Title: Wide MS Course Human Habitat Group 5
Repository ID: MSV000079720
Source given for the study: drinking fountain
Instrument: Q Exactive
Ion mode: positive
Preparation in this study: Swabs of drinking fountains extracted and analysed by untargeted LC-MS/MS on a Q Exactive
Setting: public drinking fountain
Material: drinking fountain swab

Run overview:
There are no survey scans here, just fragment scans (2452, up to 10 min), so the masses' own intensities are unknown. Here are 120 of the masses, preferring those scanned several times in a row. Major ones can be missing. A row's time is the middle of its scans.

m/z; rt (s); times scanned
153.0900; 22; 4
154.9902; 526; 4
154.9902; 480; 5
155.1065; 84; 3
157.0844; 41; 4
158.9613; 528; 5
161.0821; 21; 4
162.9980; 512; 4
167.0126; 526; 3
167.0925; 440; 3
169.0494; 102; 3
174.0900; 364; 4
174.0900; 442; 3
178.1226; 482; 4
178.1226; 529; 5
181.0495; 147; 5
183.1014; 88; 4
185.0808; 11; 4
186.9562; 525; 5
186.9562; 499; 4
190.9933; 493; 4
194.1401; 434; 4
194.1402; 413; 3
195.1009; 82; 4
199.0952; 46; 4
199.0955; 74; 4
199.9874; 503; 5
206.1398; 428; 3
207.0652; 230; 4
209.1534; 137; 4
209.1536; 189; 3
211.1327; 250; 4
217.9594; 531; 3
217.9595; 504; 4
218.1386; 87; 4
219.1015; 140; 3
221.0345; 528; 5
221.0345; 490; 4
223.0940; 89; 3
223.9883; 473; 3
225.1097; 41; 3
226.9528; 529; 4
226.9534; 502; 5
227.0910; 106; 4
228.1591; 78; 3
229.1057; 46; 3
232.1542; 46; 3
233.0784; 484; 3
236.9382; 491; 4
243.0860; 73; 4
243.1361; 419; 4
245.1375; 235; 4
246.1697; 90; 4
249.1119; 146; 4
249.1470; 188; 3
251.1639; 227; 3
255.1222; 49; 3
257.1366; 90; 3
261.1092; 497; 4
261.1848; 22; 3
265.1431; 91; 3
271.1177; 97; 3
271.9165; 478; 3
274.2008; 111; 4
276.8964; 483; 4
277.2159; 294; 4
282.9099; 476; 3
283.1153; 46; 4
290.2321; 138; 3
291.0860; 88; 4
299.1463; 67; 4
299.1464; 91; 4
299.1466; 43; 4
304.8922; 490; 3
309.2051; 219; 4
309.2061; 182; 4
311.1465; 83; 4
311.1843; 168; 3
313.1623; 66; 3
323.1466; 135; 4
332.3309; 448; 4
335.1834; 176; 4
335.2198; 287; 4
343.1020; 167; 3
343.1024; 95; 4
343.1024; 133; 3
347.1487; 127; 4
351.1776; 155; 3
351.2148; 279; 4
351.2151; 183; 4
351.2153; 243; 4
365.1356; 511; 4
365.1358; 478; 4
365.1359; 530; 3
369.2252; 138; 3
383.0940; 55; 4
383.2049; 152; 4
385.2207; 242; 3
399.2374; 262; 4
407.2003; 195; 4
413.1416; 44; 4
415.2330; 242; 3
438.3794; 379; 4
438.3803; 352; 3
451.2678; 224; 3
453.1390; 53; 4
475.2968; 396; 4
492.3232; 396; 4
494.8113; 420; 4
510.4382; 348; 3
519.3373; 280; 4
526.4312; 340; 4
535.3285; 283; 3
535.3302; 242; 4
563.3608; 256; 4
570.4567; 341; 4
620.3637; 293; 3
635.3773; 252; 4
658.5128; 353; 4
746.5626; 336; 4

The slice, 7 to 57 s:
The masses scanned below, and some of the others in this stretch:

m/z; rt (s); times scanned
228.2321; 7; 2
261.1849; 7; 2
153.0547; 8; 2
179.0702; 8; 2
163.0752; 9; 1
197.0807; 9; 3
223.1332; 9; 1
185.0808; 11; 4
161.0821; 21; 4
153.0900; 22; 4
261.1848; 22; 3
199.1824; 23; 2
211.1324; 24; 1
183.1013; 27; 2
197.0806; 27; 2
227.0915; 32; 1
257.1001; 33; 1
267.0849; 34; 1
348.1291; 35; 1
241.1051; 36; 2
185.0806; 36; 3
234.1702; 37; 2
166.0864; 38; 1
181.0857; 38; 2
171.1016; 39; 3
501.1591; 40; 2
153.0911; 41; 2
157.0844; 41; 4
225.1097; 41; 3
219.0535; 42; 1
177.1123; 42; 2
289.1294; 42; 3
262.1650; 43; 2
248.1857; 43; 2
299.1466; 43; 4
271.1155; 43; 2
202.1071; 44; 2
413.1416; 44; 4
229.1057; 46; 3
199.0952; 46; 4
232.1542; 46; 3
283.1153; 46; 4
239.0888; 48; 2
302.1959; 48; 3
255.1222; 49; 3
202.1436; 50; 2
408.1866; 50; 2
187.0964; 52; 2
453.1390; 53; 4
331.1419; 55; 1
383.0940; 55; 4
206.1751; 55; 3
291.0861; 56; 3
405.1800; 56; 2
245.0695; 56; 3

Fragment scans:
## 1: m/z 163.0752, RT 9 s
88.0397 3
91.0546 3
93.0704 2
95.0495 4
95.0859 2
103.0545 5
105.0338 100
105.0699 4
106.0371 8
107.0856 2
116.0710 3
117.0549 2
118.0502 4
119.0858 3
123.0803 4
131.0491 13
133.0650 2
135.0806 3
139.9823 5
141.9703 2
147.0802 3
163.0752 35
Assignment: The ion is C10H11O2+. May be an in-source fragment. (p = 1.00)

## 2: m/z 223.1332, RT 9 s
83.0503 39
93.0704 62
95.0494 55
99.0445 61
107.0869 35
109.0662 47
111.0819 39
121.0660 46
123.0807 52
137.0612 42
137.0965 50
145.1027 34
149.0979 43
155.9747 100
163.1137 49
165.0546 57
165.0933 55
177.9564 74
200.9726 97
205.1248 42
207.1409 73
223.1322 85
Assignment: Ion formula probably C13H19O3+. This spectrum alone may not be enough to confirm it.

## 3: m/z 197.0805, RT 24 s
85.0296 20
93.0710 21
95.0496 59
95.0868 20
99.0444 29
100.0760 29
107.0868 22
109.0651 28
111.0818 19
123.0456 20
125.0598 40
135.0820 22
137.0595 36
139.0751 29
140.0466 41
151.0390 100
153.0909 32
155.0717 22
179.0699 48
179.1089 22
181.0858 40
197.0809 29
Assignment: The ion is C10H13O4+. (p = 1.00).
Candidates for C10H12O4 [M+H]+, with the chance of each: Cantharidin, CC12C(=O)OC(=O)C1(C)C1CCC2O1 0.34 | Simple Pyrone 3, COc1cc(=O)oc(C2(C)CO2)c1C 0.04 | not listed 0.62

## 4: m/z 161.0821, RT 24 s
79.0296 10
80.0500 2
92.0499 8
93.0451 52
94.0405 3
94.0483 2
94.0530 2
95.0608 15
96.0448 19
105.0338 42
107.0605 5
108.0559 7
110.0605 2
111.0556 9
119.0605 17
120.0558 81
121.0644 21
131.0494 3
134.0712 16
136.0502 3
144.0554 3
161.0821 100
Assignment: The ion is C8H9N4+. (p = 0.97)

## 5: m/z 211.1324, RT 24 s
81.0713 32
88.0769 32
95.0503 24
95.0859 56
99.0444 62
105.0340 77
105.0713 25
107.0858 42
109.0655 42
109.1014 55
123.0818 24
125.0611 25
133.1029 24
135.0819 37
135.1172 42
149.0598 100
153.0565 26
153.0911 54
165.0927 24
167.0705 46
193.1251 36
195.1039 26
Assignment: The ion is C12H19O3+. (p = 0.99)

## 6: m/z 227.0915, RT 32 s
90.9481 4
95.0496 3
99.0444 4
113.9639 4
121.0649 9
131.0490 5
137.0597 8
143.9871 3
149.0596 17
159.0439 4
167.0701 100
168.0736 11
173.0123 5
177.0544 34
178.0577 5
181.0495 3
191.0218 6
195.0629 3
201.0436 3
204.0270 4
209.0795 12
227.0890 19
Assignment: Ion C11H15O5+, likely [M+H]+ of C11H14O5; structure open. (p = 0.96)

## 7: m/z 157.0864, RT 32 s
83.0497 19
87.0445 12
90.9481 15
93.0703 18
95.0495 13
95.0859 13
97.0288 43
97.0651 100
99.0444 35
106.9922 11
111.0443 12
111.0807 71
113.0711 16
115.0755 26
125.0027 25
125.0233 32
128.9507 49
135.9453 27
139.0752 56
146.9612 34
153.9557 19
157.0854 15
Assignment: Ion C8H13O3+, likely [M+H]+ of C8H12O3; structure open. (p = 0.91)

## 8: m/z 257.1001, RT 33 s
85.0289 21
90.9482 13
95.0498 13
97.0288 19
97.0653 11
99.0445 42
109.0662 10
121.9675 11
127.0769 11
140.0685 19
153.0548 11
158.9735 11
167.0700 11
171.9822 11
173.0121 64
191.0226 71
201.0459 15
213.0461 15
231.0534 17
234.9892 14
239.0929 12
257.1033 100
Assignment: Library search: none. No confident formula. By mass alone: 153.0548 C8H9O3+, 99.0445 C5H7O2+, 97.0653 C6H9O+, 95.0498 C6H7O+, 85.0289 C4H5O2+.

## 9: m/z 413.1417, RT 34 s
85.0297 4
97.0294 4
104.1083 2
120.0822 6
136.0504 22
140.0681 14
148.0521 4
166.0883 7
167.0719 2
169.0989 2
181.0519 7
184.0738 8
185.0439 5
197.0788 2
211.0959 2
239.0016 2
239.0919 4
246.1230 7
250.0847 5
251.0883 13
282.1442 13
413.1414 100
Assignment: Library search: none. No confident formula. Losses from the precursor: C6H10O5 to 251.0883.

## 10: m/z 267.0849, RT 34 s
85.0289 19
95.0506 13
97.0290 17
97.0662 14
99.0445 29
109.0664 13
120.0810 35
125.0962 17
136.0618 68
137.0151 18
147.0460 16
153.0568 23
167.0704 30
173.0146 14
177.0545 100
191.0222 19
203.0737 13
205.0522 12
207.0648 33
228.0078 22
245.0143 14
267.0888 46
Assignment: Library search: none. No confident formula. Losses from the precursor: C2H4O2 to 207.0648. By mass alone: 120.0810 C8H10N+, 99.0445 C5H7O2+, 97.0290 C5H5O2+, 85.0289 C4H5O2+. Commonly read as 120.0810 (phenylalanine immonium), though other structures fit.

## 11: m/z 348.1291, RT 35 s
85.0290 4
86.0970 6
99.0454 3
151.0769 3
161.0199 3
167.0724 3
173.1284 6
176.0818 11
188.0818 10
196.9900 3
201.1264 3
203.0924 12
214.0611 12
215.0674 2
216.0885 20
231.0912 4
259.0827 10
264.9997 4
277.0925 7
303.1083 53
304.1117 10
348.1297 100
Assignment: [M+H]+ of C15H17N5O5: Kinetin Riboside, OCC1OC(n2cnc3c(NCc4ccco4)ncnc32)C(O)C1O, or an isomer much like it. (p = 0.90).
Candidates for C15H17N5O5 [M+H]+, with the chance of each: Kinetin Riboside, OCC1OC(n2cnc3c(NCc4ccco4)ncnc32)C(O)C1O 0.48 | CC#Cc1nc(N)c2c(C(N)=O)cn(C3OC(CO)C(O)C3O)c2n1 0.06 | not listed 0.46

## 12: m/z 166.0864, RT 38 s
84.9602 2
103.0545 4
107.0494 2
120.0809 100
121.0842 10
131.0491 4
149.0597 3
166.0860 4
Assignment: The ion is C9H12NO2+. (p = 1.00) Class: Carboxylic acids and derivatives.

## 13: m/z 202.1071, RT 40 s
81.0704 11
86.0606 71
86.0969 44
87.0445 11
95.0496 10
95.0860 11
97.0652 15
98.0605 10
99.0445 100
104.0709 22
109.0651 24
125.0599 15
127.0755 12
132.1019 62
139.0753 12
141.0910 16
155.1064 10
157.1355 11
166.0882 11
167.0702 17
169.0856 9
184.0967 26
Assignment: The ion is C9H16NO4+. (p = 1.00)

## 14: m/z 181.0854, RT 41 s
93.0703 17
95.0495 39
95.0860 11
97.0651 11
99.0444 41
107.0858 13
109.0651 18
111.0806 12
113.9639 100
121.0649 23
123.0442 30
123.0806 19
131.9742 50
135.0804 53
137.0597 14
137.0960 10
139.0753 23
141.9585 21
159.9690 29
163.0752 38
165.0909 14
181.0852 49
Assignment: Ion formula probably C10H13O3+. (p = 0.67)

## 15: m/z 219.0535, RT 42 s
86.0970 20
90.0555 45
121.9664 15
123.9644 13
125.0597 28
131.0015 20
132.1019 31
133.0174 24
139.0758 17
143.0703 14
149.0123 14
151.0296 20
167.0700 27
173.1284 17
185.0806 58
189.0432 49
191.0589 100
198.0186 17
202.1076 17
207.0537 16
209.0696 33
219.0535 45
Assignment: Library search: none. No confident formula. Losses from the precursor: CO to 191.0589, CH2O to 189.0432. By mass alone: 90.0555 C3H8NO2+, 86.0970 C5H12N+. Commonly read as 86.0970 (leucine or isoleucine immonium), though other structures fit.

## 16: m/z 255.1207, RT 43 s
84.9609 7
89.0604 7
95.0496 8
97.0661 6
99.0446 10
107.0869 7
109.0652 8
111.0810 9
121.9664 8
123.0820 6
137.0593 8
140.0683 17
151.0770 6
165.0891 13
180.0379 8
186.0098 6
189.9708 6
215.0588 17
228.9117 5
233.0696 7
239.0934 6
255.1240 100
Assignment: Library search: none. No confident formula. By mass alone: 111.0810 C7H11O+, 99.0446 C5H7O2+, 89.0604 C4H9O2+. Commonly read as 89.0604 (polyethylene glycol unit), though other structures fit.

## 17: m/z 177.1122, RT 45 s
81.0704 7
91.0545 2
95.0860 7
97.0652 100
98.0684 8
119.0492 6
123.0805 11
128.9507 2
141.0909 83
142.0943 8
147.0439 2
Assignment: Ion C8H17O4+, likely [M+H]+ of C8H16O4; structure open. (p = 0.97).
Candidates for C8H16O4 [M+H]+, with the chance of each: CC(O)C1(O)CCC(O)OC1C (in silico) 0.18 | 2,3-Dihydropyrenophorolic acid, CC(O)CCC(O)CCC(=O)O 0.04 | not listed 0.78

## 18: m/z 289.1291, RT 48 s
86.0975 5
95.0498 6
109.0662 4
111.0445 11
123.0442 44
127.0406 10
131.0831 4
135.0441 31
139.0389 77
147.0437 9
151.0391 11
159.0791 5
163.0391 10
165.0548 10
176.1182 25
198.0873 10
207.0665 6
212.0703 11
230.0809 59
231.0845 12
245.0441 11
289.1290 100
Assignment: Ion C14H17N4O3+, likely [M+H]+ of C14H16N4O3; structure open. (p = 0.77)

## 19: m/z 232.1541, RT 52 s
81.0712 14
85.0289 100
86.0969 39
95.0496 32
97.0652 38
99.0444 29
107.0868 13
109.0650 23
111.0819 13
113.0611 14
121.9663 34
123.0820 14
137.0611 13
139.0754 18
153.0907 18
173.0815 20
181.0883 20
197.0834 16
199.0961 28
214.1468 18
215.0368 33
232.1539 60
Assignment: The ion is C11H22NO4+. (p = 0.99)

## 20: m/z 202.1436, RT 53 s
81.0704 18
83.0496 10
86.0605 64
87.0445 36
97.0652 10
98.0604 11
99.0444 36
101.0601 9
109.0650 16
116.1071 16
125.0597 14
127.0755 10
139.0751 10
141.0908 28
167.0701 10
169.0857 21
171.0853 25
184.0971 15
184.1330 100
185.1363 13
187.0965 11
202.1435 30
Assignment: Ion C10H20NO3+, likely [M+H]+ of C10H19NO3; structure open. (p = 0.96)

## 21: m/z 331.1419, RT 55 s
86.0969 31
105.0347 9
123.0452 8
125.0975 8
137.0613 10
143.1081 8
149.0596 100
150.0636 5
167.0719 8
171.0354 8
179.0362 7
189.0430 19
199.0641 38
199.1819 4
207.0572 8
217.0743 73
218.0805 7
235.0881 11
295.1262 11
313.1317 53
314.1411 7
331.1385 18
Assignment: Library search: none. No confident formula. Losses from the precursor: H2O to 313.1317. By mass alone: 86.0969 C5H12N+. Commonly read as 86.0969 (leucine or isoleucine immonium), though other structures fit.

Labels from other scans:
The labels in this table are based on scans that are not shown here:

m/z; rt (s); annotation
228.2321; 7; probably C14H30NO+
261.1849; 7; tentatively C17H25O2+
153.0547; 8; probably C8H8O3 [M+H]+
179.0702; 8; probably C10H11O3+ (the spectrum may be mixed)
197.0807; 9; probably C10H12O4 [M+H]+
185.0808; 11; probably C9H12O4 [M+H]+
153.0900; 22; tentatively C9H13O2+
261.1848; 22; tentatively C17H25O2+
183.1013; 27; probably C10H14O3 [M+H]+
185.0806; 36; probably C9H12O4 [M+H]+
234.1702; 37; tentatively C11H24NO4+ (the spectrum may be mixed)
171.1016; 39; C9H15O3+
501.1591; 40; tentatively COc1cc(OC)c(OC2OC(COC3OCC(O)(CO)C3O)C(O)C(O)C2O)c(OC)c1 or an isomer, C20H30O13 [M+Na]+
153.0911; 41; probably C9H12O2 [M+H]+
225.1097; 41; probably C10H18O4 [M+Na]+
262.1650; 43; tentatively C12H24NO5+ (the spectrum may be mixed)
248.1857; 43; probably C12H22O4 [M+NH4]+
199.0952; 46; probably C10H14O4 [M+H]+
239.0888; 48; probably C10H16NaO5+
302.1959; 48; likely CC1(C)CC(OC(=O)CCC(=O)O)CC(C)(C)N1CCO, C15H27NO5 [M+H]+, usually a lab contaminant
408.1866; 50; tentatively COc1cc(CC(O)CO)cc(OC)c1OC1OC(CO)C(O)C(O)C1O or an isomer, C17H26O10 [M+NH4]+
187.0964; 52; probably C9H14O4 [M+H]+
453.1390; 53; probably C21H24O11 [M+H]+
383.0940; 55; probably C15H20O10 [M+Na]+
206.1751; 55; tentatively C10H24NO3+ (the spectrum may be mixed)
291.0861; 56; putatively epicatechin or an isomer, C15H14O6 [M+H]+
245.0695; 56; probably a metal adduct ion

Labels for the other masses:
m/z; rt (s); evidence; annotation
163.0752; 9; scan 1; C10H11O2+
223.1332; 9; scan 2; tentatively C13H19O3+
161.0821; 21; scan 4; C8H9N4+
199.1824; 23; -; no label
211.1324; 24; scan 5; C12H19O3+
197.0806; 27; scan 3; C10H13O4+
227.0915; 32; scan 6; probably C11H14O5 [M+H]+
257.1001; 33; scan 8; no label
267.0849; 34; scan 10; no label
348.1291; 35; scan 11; Kinetin Riboside or an isomer, C15H17N5O5 [M+H]+
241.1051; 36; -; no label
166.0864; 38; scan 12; C9H12NO2+
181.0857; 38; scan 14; tentatively C10H13O3+
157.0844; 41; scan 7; probably C8H12O3 [M+H]+
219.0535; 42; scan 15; no label
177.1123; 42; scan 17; probably C8H16O4 [M+H]+
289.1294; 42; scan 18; probably C14H16N4O3 [M+H]+
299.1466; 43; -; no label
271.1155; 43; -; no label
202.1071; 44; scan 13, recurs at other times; C9H16NO4+ (perhaps background, or a peak's tail)
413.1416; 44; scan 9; no label
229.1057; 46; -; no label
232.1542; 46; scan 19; C11H22NO4+
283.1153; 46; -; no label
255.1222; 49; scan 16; no label
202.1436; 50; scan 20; probably C10H19NO3 [M+H]+
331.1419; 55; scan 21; no label
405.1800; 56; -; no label